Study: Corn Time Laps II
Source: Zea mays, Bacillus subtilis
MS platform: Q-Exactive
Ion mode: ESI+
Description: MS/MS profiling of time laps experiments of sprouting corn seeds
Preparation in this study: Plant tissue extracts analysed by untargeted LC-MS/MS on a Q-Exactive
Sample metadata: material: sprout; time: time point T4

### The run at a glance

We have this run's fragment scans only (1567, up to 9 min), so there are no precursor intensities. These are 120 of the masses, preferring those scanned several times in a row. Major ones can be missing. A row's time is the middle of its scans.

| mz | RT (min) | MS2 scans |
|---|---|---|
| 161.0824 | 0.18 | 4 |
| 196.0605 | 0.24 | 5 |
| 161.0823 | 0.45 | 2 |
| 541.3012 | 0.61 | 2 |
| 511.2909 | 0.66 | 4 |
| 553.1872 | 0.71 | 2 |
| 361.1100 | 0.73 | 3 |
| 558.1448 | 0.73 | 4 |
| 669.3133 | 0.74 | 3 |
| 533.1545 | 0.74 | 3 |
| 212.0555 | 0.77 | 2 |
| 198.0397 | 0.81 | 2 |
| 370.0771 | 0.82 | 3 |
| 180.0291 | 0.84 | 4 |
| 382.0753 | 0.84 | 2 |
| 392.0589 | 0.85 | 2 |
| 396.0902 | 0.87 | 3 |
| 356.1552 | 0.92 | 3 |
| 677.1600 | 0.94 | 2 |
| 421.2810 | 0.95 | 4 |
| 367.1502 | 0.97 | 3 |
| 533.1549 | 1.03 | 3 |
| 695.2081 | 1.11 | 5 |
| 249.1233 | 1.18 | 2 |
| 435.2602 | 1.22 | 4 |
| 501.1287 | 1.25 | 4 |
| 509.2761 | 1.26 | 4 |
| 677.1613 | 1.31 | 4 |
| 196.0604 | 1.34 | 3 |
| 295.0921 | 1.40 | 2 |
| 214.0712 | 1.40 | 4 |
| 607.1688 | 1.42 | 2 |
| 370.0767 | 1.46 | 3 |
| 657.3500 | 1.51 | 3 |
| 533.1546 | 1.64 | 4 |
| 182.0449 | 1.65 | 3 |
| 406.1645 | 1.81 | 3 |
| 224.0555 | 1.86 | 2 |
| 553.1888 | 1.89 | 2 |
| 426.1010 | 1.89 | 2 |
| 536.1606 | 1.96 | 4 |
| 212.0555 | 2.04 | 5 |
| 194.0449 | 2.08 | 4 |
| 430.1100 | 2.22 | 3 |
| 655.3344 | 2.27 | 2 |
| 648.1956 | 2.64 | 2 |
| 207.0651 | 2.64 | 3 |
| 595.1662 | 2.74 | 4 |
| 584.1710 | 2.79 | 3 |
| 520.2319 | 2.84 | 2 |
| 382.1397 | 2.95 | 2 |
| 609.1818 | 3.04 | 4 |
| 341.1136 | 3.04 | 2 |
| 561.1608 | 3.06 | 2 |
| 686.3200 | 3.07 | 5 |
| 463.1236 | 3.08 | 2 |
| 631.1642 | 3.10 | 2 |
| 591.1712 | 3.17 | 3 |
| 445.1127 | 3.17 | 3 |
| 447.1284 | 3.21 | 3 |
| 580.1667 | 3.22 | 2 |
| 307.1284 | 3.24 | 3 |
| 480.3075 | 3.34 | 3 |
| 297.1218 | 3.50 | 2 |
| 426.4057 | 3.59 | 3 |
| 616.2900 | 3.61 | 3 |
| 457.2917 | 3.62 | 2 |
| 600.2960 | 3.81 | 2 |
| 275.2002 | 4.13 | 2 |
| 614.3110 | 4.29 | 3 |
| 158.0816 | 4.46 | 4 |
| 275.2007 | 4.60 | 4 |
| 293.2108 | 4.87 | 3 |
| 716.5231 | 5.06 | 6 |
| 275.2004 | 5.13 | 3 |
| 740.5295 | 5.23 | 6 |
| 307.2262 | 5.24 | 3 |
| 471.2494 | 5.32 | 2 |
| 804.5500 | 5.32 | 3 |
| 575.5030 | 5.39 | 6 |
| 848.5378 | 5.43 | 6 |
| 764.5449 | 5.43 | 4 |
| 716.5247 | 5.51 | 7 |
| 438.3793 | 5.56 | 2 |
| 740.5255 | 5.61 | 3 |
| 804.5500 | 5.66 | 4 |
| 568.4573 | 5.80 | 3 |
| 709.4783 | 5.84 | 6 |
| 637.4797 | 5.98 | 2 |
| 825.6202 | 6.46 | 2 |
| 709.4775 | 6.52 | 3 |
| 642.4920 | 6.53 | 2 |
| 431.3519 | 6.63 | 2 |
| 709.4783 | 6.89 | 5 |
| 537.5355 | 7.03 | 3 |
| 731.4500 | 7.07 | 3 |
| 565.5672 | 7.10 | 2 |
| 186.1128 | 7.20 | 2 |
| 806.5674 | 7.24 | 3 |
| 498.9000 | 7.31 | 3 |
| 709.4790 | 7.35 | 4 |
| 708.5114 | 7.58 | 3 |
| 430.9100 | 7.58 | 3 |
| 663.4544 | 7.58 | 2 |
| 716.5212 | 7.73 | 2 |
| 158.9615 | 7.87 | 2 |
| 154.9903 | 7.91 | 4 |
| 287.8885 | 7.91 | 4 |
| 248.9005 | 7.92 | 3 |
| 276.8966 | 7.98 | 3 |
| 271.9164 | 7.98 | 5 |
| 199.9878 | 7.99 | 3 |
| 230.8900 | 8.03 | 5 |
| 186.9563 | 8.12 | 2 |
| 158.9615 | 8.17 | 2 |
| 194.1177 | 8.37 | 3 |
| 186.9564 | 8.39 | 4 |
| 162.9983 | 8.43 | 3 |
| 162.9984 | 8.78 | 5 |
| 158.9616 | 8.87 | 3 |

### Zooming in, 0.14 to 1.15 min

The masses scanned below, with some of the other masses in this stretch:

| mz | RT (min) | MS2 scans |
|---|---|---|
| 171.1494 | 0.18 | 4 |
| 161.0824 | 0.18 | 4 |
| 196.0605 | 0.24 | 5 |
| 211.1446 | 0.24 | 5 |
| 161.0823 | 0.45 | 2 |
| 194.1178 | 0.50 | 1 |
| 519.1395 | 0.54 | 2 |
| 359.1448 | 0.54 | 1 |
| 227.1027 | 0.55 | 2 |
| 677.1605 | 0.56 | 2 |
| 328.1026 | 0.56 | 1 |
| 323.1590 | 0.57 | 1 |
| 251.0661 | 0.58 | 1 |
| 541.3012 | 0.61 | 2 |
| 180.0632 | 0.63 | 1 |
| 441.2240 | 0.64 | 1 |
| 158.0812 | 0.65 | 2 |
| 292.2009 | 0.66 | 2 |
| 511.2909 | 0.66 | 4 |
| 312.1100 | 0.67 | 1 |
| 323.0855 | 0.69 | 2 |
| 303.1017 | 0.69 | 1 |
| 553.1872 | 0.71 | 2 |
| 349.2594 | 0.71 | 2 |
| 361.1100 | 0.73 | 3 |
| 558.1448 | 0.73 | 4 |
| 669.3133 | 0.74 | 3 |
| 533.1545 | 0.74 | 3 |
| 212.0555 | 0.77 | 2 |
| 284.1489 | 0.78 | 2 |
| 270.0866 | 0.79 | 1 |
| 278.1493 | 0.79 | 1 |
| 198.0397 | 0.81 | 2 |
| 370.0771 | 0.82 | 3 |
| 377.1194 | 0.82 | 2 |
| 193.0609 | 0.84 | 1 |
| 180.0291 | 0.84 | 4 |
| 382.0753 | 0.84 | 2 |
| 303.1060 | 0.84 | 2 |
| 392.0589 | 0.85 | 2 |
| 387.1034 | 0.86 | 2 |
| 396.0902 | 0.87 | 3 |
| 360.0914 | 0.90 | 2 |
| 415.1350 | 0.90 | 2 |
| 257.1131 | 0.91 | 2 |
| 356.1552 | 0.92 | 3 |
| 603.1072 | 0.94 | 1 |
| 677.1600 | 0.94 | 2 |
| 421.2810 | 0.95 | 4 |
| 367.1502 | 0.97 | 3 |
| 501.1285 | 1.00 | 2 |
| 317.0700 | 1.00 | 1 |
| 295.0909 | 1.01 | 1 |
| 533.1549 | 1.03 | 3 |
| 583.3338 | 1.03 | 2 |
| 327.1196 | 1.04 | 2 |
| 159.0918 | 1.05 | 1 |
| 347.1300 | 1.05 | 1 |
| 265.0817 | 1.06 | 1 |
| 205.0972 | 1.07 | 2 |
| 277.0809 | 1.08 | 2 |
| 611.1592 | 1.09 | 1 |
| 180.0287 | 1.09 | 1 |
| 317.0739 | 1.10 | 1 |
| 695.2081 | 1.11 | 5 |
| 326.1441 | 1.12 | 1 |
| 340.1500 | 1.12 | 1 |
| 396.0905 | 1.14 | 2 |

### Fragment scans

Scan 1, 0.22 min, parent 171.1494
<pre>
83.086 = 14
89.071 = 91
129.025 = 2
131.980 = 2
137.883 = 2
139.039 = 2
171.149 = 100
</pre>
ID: Likely formula C9H18N2O ([M+H]+, ion C9H19N2O+). (p = 0.88).
Annotated peaks: 171.149 = C9H19N2O+ precursor; 89.071 = C3H9N2O+ (loss of C6H10); 83.086 = C6H11+ (loss of C3H8N2O)
Ranked candidates for C9H18N2O [M+H]+: 3-Cyclohexyl-1,1-dimethylurea, CN(C)C(=O)NC1CCCCC1 (0.24); 1-Cyclohexyl-3-ethylurea, CCNC(=O)NC1CCCCC1 (0.05); something else (0.71)

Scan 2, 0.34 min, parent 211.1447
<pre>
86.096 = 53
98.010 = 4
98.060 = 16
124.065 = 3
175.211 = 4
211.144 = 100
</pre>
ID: Likely formula C11H18N2O2 ([M+H]+, ion C11H19N2O2+). (p = 0.71).
Annotated peaks: 211.144 = C11H19N2O2+ precursor; 98.060 = C5H8NO+ (loss of C6H11NO); 86.096 = C5H12N+ (loss of C6H7NO2)

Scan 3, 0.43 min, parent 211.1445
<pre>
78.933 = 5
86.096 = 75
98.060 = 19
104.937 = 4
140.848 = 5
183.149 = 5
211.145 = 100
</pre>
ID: Tentatively Cyclo(proline-leucine), CC(C)CC1NC(=O)C2CCCN2C1=O or a related isomer (C11H18N2O2, [M+H]+). (p = 0.51). Class: Carboxylic acids and derivatives.
Annotated peaks: 211.145 = C11H19N2O2+ precursor; 183.149 = C10H19N2O+ (loss of CO); 98.060 = C5H8NO+ (loss of C6H11NO); 86.096 = C5H12N+ (loss of C6H7NO2)
Ranked candidates for C11H18N2O2 [M+H]+: Cyclo(proline-leucine), CC(C)CC1NC(=O)C2CCCN2C1=O (0.42); something else (0.58)

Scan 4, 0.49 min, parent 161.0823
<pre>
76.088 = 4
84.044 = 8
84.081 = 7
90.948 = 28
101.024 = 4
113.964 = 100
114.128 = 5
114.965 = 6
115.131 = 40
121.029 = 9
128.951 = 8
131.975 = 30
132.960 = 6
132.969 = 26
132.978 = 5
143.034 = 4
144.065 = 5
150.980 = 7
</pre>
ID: Composition C8H9N4+; not identified further. This scan alone may not settle the call. Much of the strong signal is not assigned to this ion.

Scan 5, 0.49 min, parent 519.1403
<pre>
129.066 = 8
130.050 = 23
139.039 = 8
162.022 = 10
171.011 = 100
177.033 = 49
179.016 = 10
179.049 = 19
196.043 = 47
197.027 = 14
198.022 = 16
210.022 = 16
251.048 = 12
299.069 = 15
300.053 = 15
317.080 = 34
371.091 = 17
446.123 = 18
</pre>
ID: Likely formula C19H26N4O11S ([M+H]+, ion C19H27N4O11S+). (p = 0.81).
Annotated peaks: 446.123 = C17H24N3O9S+ (loss of C2H3NO2); 371.091 = C15H19N2O7S+ (loss of C4H8N2O4); 317.080 = C12H17N2O6S+; 300.053 = C12H14NO6S+; 299.069 = C12H15N2O5S+; 210.022 = C9H8NO3S+; 198.022 = C8H8NO3S+; 197.027 = C9H9O3S+; 196.043 = C9H10NO2S+; 179.016 = C9H7O2S+; 171.011 = C7H7O3S+; 162.022 = C5H8NO3S+; 139.039 = C7H7O3+; 130.050 = C5H8NO3+; 129.066 = C5H9N2O2+

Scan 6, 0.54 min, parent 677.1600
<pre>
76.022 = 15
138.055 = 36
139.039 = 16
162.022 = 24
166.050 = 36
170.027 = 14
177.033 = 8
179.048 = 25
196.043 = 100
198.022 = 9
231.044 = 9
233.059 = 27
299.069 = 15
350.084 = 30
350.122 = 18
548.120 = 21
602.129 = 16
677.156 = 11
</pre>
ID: Precursor loses C2H5NO2 to 602.129. Small ions: 139.039 C7H7O3+, 138.055 C7H8NO2+. Formula: undetermined. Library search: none.

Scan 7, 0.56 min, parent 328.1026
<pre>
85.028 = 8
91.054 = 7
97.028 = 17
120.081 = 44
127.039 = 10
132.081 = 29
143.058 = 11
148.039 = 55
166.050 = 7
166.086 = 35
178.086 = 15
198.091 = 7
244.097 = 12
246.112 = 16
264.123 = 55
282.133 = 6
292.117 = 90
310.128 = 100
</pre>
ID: Composition C14H18NO8+; not identified further. This scan alone may not settle the call.

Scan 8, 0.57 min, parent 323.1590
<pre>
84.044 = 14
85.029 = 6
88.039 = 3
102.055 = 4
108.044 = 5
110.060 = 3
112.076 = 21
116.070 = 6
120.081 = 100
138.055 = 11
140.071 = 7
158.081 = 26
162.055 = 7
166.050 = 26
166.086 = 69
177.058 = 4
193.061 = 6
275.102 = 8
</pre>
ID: Likely formula C16H22N2O5 ([M+H]+, ion C16H23N2O5+). (p = 0.91). Class: Carboxylic acids and derivatives.
Annotated peaks: 275.102 = C14H15N2O4+; 193.061 = C9H9N2O3+ (loss of C7H14O2); 166.086 = C9H12NO2+ (loss of C7H11NO3); 166.050 = C8H8NO3+ (loss of C8H15NO2); 162.055 = C9H8NO2+ (loss of C7H15NO3); 158.081 = C7H12NO3+ (loss of C9H11NO2); 140.071 = C7H10NO2+ (loss of C9H13NO3); 138.055 = C7H8NO2+ (loss of C9H15NO3); 120.081 = C8H10N+; 116.070 = C5H10NO2+; 112.076 = C6H10NO+; 108.044 = C6H6NO+; 85.029 = C4H5O2+; 84.044 = C4H6NO+

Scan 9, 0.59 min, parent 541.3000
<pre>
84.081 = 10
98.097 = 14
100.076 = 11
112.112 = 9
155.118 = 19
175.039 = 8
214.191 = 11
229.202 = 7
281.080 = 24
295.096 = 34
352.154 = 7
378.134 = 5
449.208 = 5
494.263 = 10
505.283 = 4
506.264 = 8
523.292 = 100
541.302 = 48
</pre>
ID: Likely formula C29H40N4O6 ([M+H]+, ion C29H41N4O6+). (p = 0.83).
Annotated peaks: 541.302 = C29H41N4O6+ precursor; 523.292 = C29H39N4O5+ (loss of H2O); 506.264 = C29H36N3O5+ (loss of H2O + NH3); 505.283 = C29H37N4O4+ (loss of 2 H2O); 494.263 = C28H36N3O5+ (loss of CH5NO); 449.208 = C26H29N2O5+; 352.154 = C21H22NO4+ (loss of C8H19N3O2); 295.096 = C18H15O4+; 281.080 = C17H13O4+; 229.202 = C11H25N4O+; 214.191 = C11H24N3O+; 175.039 = C10H7O3+; 155.118 = C8H15N2O+; 112.112 = C7H14N+; 100.076 = C5H10NO+; 98.097 = C6H12N+; 84.081 = C5H10N+

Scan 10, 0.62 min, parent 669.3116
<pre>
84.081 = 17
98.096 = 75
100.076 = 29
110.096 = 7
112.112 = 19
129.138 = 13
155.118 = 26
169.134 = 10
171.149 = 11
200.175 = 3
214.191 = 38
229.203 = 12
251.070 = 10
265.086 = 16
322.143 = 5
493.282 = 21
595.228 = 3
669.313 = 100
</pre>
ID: Likely formula C34H44N4O10 ([M+H]+, ion C34H45N4O10+). (p = 0.75).
Annotated peaks: 669.313 = C34H45N4O10+ precursor; 493.282 = C28H37N4O4+ (loss of C6H8O6); 322.143 = C20H20NO3+; 265.086 = C17H13O3+; 251.070 = C16H11O3+; 229.203 = C11H25N4O+; 214.191 = C11H24N3O+; 171.149 = C9H19N2O+; 169.134 = C9H17N2O+; 155.118 = C8H15N2O+; 129.138 = C7H17N2+; 112.112 = C7H14N+; 110.096 = C7H12N+; 100.076 = C5H10NO+; 98.096 = C6H12N+; 84.081 = C5H10N+

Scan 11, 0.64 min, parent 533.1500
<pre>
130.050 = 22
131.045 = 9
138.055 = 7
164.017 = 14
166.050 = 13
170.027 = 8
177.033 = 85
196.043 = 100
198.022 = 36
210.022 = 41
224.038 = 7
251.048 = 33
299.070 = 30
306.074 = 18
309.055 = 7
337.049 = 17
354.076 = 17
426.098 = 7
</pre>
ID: Small ions: 130.050 C5H8NO3+. Formula: undetermined. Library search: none.

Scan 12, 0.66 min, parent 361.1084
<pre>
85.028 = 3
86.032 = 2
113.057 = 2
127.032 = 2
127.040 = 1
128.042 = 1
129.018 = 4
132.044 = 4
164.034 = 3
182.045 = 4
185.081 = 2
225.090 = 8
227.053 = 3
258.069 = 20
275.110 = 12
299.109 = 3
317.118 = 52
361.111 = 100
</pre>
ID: Precursor loses CO2 to 317.118. Small ions: 85.028 C4H5O2+. Formula: undetermined. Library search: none.

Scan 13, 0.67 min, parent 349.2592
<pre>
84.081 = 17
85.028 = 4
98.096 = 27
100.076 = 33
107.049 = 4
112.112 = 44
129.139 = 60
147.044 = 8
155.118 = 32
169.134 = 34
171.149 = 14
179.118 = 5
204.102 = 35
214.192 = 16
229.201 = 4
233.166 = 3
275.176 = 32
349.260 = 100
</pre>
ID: Ion formula probably C19H33N4O2+. (p = 0.61).
Annotated peaks: 349.260 = C19H33N4O2+ precursor; 275.176 = C16H23N2O2+ (loss of C3H10N2); 233.166 = C14H21N2O+ (loss of C5H12N2O); 214.192 = C11H24N3O+ (loss of C8H9NO); 204.102 = C12H14NO2+ (loss of C7H19N3); 179.118 = C10H15N2O+ (loss of C9H18N2O); 171.149 = C9H19N2O+ (loss of C10H14N2O); 169.134 = C9H17N2O+ (loss of C10H16N2O); 155.118 = C8H15N2O+ (loss of C11H18N2O); 147.044 = C9H7O2+; 129.139 = C7H17N2+; 112.112 = C7H14N+; 107.049 = C7H7O+; 100.076 = C5H10NO+; 98.096 = C6H12N+; 85.028 = C4H5O2+; 84.081 = C5H10N+
Ranked candidates for C19H32N4O2 [M+H]+: 8-(4-hydroxyphenyl)-1,5,9,13-tetrazacycloheptadecan-6-one, OC1=NCCCNCCCCNCCCNC(c2ccc(O)cc2)C1 (in silico) (0.09); 8-(3-hydroxyphenyl)-1,5,9,13-tetrazacycloheptadecan-6-one, O=C1CC(c2cccc(O)c2)NCCCNCCCCNCCCN1 (0.04); NCCCNCCCCNCCCNC(=O)C=Cc1ccc(O)cc1 (in silico) (0.03); something else (0.84)

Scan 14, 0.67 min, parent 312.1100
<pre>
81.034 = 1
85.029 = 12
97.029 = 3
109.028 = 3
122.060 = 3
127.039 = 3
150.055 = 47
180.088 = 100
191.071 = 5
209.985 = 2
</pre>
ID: Small ions: 85.029 C4H5O2+. Formula: undetermined. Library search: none.

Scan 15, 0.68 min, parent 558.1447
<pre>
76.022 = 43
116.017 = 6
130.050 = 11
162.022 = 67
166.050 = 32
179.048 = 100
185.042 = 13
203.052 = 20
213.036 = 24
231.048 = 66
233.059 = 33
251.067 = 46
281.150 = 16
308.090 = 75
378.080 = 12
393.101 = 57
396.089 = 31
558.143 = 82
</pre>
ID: Ion formula probably C21H29NNaO15+. This scan alone may not settle the call. (p = 0.63).
Annotated peaks: 558.143 = C21H29NNaO15+ precursor; 396.089 = C15H19NNaO10+ (loss of C6H10O5); 393.101 = C13H22NaO12+ (loss of C8H7NO3); 378.080 = C15H17NNaO9+ (loss of C6H12O6); 308.090 = C15H16O7+•; 231.048 = C7H12NaO7+; 213.036 = C7H10NaO6+; 203.052 = C6H12NaO6+; 185.042 = C6H10NaO5+; 179.048 = C13H7O+; 166.050 = C8H8NO3+; 130.050 = C5H8NO3+

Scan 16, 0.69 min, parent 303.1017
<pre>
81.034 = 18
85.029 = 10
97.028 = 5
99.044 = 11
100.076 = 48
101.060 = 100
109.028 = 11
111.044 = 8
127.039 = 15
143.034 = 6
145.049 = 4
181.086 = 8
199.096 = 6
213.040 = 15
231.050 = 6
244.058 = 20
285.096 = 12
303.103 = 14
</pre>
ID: Small ions: 127.039 C6H7O3+, 111.044 C6H7O2+, 109.028 C6H5O2+, 101.060 C5H9O2+, 100.076 C5H10NO+, 99.044 C5H7O2+, 85.029 C4H5O2+, 81.034 C5H5O+. Formula: undetermined. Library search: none.

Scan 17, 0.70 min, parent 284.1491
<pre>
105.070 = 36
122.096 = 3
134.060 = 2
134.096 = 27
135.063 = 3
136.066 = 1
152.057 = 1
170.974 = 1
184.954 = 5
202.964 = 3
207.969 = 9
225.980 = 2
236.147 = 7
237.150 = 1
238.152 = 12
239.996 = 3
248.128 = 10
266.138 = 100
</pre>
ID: Precursor loses H2O to 266.138. Candidate ion formulas, none certain: C14H22NO5+, score 0.93. Top candidate: [M+H]+ of C14H21NO5. Under C14H22NO5+: fragments: 266.138 C14H20NO4+, 248.128 C14H18NO3+, 134.096 C9H12N+, 105.070 C8H9+. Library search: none.

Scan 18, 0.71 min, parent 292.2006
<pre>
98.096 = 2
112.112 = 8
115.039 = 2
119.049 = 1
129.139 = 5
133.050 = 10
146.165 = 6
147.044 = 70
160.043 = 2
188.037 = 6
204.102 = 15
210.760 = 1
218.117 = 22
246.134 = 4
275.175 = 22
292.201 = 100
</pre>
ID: [M+H]+ of C16H25N3O2; best candidate, uncertain: p-Coumaroyl spermidine, NCCCNCCCCNC(=O)C=Cc1ccc(O)cc1. (p = 0.68). Class: Benzene and substituted derivatives.
Annotated peaks: 292.201 = C16H26N3O2+ precursor; 275.175 = C16H23N2O2+ (loss of NH3); 218.117 = C13H16NO2+ (loss of C3H10N2); 204.102 = C12H14NO2+ (loss of C4H12N2); 147.044 = C9H7O2+ (loss of C7H19N3); 146.165 = C7H20N3+ (loss of C9H6O2); 129.139 = C7H17N2+ (loss of C9H9NO2); 112.112 = C7H14N+ (loss of C9H12N2O2)
Ranked candidates for C16H25N3O2 [M+H]+: p-Coumaroyl spermidine, NCCCNCCCCNC(=O)C=Cc1ccc(O)cc1 (0.68); something else (0.32)

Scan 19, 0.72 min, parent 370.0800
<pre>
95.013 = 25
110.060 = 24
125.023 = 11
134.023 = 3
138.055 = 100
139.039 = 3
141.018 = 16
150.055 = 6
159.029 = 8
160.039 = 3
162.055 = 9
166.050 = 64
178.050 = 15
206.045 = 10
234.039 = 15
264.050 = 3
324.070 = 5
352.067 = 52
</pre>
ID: Small ions: 159.029 C6H7O5+, 141.018 C6H5O4+, 138.055 C7H8NO2+, 125.023 C6H5O3+, 110.060 C6H8NO+, 95.013 C5H3O2+. Formula: undetermined. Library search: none.

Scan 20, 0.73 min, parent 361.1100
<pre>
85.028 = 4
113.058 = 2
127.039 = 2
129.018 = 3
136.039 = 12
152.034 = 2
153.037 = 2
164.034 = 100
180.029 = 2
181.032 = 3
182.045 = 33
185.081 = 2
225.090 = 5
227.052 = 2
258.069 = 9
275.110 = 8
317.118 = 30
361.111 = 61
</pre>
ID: Ion formula probably C13H22NaO10+. This scan alone may not settle the call. Much of the strong signal is not assigned to this ion.

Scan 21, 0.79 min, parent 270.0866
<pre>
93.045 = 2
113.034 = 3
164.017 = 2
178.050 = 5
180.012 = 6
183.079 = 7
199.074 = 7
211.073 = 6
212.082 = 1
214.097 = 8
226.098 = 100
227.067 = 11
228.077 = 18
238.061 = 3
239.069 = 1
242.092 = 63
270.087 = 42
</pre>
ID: Precursor loses CO to 242.092, C2H2O to 228.077, CO2 to 226.098. Candidate ion formulas, none certain: C14H12N3O3+, score 0.31. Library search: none.

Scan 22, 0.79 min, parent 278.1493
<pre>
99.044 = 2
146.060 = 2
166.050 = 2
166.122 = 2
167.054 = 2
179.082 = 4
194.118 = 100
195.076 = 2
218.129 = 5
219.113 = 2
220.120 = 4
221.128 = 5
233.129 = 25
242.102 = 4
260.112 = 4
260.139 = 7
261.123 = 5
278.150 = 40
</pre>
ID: Best formula C14H19N3O3 as [M+H]+; not identified further.
Annotated peaks: 278.150 = C14H20N3O3+ precursor; 261.123 = C14H17N2O3+ (loss of NH3); 260.139 = C14H18N3O2+ (loss of H2O); 233.129 = C13H17N2O2+ (loss of CH3NO); 221.128 = C12H17N2O2+ (loss of C2H3NO); 218.129 = C12H16N3O+ (loss of C2H4O2); 194.118 = C11H16NO2+ (loss of C3H4N2O)

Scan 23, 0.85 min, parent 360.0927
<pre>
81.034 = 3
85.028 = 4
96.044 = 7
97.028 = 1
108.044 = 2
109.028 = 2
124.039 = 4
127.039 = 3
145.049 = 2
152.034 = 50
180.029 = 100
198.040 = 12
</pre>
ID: Composition C14H18NO10+; not identified further. (p = 1.00).
Annotated peaks: 198.040 = C8H8NO5+ (loss of C6H10O5); 180.029 = C8H6NO4+ (loss of C6H12O6); 152.034 = C7H6NO3+; 96.044 = C5H6NO+

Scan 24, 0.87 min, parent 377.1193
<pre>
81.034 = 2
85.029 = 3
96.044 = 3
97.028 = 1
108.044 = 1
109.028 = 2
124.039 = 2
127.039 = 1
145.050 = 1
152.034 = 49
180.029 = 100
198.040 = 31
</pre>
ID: Level 3: related to the [M+NH4]+ ion of HMBOA + O-Hex, COc1ccc2c(c1)OC(OC1OC(CO)C(O)C(O)C1O)C(=O)N2, with +O -CH2 (+1.9793 Da). (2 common, 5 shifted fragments) Likely C14H17NO10, observed as [M+NH4]+.
Annotated peaks: 198.040 = C8H8NO5+ (loss of C6H13NO5); 180.029 = C8H6NO4+ (loss of C6H15NO6); 152.034 = C7H6NO3+; 145.050 = C6H9O4+; 124.039 = C6H6NO2+; 97.028 = C5H5O2+; 85.029 = C4H5O2+; 81.034 = C5H5O+

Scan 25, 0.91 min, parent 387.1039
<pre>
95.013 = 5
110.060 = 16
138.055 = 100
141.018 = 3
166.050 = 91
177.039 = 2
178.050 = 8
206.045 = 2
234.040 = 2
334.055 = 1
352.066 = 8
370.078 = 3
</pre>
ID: Composition C15H19N2O10+; not identified further. This ion alone may not settle the call. (p = 0.97).
Annotated peaks: 352.066 = C15H14NO9+ (loss of H2O + NH3); 178.050 = C9H8NO3+; 166.050 = C8H8NO3+; 138.055 = C7H8NO2+; 110.060 = C6H8NO+; 95.013 = C5H3O2+

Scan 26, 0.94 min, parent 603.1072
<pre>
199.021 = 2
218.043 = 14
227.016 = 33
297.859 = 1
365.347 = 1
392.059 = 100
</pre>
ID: Candidate ion formulas, none certain: C30H23N2O10S+, score 0.56. Top candidate: [M+H]+ of C30H22N2O10S. Under C30H23N2O10S+: peaks explained: 392.059 C21H14NO5S+, 227.016 C13H7O2S+. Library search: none.

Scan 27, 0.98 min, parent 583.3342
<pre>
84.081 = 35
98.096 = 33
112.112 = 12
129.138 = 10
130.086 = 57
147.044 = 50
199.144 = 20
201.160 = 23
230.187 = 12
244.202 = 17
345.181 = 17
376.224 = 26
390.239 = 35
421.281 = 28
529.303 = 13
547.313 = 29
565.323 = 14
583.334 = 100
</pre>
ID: Likely formula C28H46N4O9 ([M+H]+, ion C28H47N4O9+). (p = 0.92). Class: Cinnamic acids and derivatives.
Annotated peaks: 583.334 = C28H47N4O9+ precursor; 565.323 = C28H45N4O8+ (loss of H2O); 547.313 = C28H43N4O7+ (loss of 2 H2O); 529.303 = C28H41N4O6+ (loss of 3 H2O); 421.281 = C22H37N4O4+ (loss of C6H10O5); 390.239 = C21H32N3O4+ (loss of C7H15NO5); 376.224 = C20H30N3O4+; 345.181 = C19H25N2O4+; 244.202 = C12H26N3O2+; 230.187 = C11H24N3O2+; 201.160 = C10H21N2O2+; 199.144 = C10H19N2O2+; 147.044 = C9H7O2+; 130.086 = C6H12NO2+; 129.138 = C7H17N2+; 112.112 = C7H14N+; 98.096 = C6H12N+; 84.081 = C5H10N+

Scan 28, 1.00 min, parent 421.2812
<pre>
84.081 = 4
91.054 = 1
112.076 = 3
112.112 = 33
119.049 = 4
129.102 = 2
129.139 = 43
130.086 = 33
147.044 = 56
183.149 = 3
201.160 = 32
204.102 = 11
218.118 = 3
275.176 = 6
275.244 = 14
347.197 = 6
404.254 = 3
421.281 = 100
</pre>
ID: Composition C22H37N4O4+; not identified further. (p = 0.98).
Annotated peaks: 421.281 = C22H37N4O4+ precursor; 404.254 = C22H34N3O4+ (loss of NH3); 347.197 = C19H27N2O4+ (loss of C3H10N2); 275.244 = C13H31N4O2+ (loss of C9H6O2); 275.176 = C16H23N2O2+ (loss of C6H14N2O2); 218.118 = C13H16NO2+; 204.102 = C12H14NO2+; 201.160 = C10H21N2O2+; 183.149 = C10H19N2O+; 147.044 = C9H7O2+; 130.086 = C6H12NO2+; 129.139 = C7H17N2+; 119.049 = C8H7O+; 112.112 = C7H14N+; 112.076 = C6H10NO+; 84.081 = C5H10N+

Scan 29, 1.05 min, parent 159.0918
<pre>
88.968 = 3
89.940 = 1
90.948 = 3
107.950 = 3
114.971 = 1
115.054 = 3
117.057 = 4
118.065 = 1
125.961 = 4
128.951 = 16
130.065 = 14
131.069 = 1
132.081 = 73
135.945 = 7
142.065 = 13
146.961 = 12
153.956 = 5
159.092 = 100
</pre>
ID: Composition C10H11N2+; not identified further. (p = 1.00).
Annotated peaks: 159.092 = C10H11N2+ precursor; 142.065 = C10H8N+ (loss of NH3); 132.081 = C9H10N+ (loss of HCN); 130.065 = C9H8N+ (loss of CH3N); 115.054 = C9H7+ (loss of CH4N2)

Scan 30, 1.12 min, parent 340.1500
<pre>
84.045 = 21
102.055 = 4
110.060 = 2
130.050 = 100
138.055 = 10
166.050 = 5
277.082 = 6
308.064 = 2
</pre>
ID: Composition C15H22N3O6+; not identified further. (p = 0.97). Class: Carboxylic acids and derivatives.
Annotated peaks: 277.082 = C13H13N2O5+; 166.050 = C8H8NO3+ (loss of C7H14N2O3); 138.055 = C7H8NO2+; 130.050 = C5H8NO3+; 84.045 = C4H6NO+

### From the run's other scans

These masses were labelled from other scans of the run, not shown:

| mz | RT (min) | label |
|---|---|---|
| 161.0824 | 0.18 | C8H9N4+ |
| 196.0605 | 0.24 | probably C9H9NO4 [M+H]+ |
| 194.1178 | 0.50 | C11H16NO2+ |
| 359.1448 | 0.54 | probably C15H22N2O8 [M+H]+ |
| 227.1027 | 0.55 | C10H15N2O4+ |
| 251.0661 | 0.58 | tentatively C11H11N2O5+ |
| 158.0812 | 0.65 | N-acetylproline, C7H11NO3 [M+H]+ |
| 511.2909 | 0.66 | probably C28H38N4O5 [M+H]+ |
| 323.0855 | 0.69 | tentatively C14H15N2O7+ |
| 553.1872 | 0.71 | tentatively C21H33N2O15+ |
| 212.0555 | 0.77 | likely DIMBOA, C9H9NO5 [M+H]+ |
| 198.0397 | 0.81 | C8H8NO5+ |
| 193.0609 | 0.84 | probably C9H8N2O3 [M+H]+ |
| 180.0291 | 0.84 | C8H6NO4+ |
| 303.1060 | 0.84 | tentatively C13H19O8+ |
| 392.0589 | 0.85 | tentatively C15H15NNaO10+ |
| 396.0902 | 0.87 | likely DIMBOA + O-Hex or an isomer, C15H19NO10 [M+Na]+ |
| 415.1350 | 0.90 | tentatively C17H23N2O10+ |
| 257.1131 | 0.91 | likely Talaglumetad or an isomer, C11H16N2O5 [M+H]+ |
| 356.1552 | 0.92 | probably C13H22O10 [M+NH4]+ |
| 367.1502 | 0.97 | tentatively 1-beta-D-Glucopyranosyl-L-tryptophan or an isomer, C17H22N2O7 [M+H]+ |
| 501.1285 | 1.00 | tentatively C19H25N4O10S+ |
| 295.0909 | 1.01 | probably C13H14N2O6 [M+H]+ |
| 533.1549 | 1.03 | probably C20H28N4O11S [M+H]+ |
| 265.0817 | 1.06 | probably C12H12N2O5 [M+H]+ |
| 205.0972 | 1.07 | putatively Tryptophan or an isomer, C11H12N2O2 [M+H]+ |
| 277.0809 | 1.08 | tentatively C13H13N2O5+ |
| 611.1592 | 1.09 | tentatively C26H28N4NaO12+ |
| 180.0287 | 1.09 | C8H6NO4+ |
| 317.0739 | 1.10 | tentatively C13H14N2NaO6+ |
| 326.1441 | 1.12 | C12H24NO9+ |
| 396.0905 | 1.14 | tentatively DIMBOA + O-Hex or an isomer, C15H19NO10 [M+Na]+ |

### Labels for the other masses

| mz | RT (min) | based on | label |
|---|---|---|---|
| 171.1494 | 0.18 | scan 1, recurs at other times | probably C9H18N2O [M+H]+ (perhaps background, or a peak's tail) |
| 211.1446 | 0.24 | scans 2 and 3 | tentatively Cyclo(proline-leucine) or an isomer, C11H18N2O2 [M+H]+ |
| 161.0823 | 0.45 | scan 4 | probably C8H9N4+ (the spectrum may be mixed) |
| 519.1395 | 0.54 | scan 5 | probably C19H26N4O11S [M+H]+ |
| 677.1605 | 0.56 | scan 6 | unknown |
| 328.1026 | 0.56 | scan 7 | probably C14H18NO8+ |
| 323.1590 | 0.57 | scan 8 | probably C16H22N2O5 [M+H]+ |
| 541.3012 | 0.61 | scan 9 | probably C29H40N4O6 [M+H]+ |
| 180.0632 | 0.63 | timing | probably [M+Na]+ of the molecule that gives 158.0812 (N-acetylproline) |
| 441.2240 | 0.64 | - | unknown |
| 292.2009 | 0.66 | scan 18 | tentatively p-Coumaroyl spermidine, C16H25N3O2 [M+H]+ |
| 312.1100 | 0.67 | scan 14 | unknown |
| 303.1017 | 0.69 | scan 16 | unknown |
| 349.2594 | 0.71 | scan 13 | tentatively C19H33N4O2+ |
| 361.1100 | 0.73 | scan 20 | tentatively C13H22NaO10+ (the spectrum may be mixed) |
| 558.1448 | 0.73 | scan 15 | tentatively C21H29NNaO15+ |
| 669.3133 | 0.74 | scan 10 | probably C34H44N4O10 [M+H]+ |
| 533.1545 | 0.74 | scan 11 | unknown |
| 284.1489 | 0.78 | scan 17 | unknown |
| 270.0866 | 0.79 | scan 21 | unknown |
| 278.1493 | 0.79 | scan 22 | probably C14H19N3O3 [M+H]+ |
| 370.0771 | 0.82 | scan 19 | unknown |
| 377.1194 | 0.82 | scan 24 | probably C14H17NO10 [M+NH4]+ |
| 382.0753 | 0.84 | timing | probably [M+Na]+ of the molecule that gives 377.1194 (C14H17NO10) |
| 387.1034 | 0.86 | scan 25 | probably C15H19N2O10+ |
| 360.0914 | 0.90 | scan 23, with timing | probably [M+H]+ of the molecule that gives 377.1194 (C14H17NO10) |
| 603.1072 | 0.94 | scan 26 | unknown |
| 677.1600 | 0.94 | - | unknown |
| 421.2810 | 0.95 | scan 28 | C22H37N4O4+ |
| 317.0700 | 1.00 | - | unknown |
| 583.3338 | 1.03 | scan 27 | probably C28H46N4O9 [M+H]+ |
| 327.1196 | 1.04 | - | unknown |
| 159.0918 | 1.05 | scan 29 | C10H11N2+ |
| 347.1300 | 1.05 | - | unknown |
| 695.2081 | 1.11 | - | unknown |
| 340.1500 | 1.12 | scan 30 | C15H22N3O6+ |

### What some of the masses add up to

- At 0.65 min, 2 masses probably come from one molecule, N-acetylproline (C7H11NO3): 158.0812 [M+H]+ and 180.0632 [M+Na]+.
- At 0.82 min, 3 masses probably come from one molecule, C14H17NO10: 377.1194 [M+NH4]+, 360.0914 [M+H]+ and 382.0753 [M+Na]+.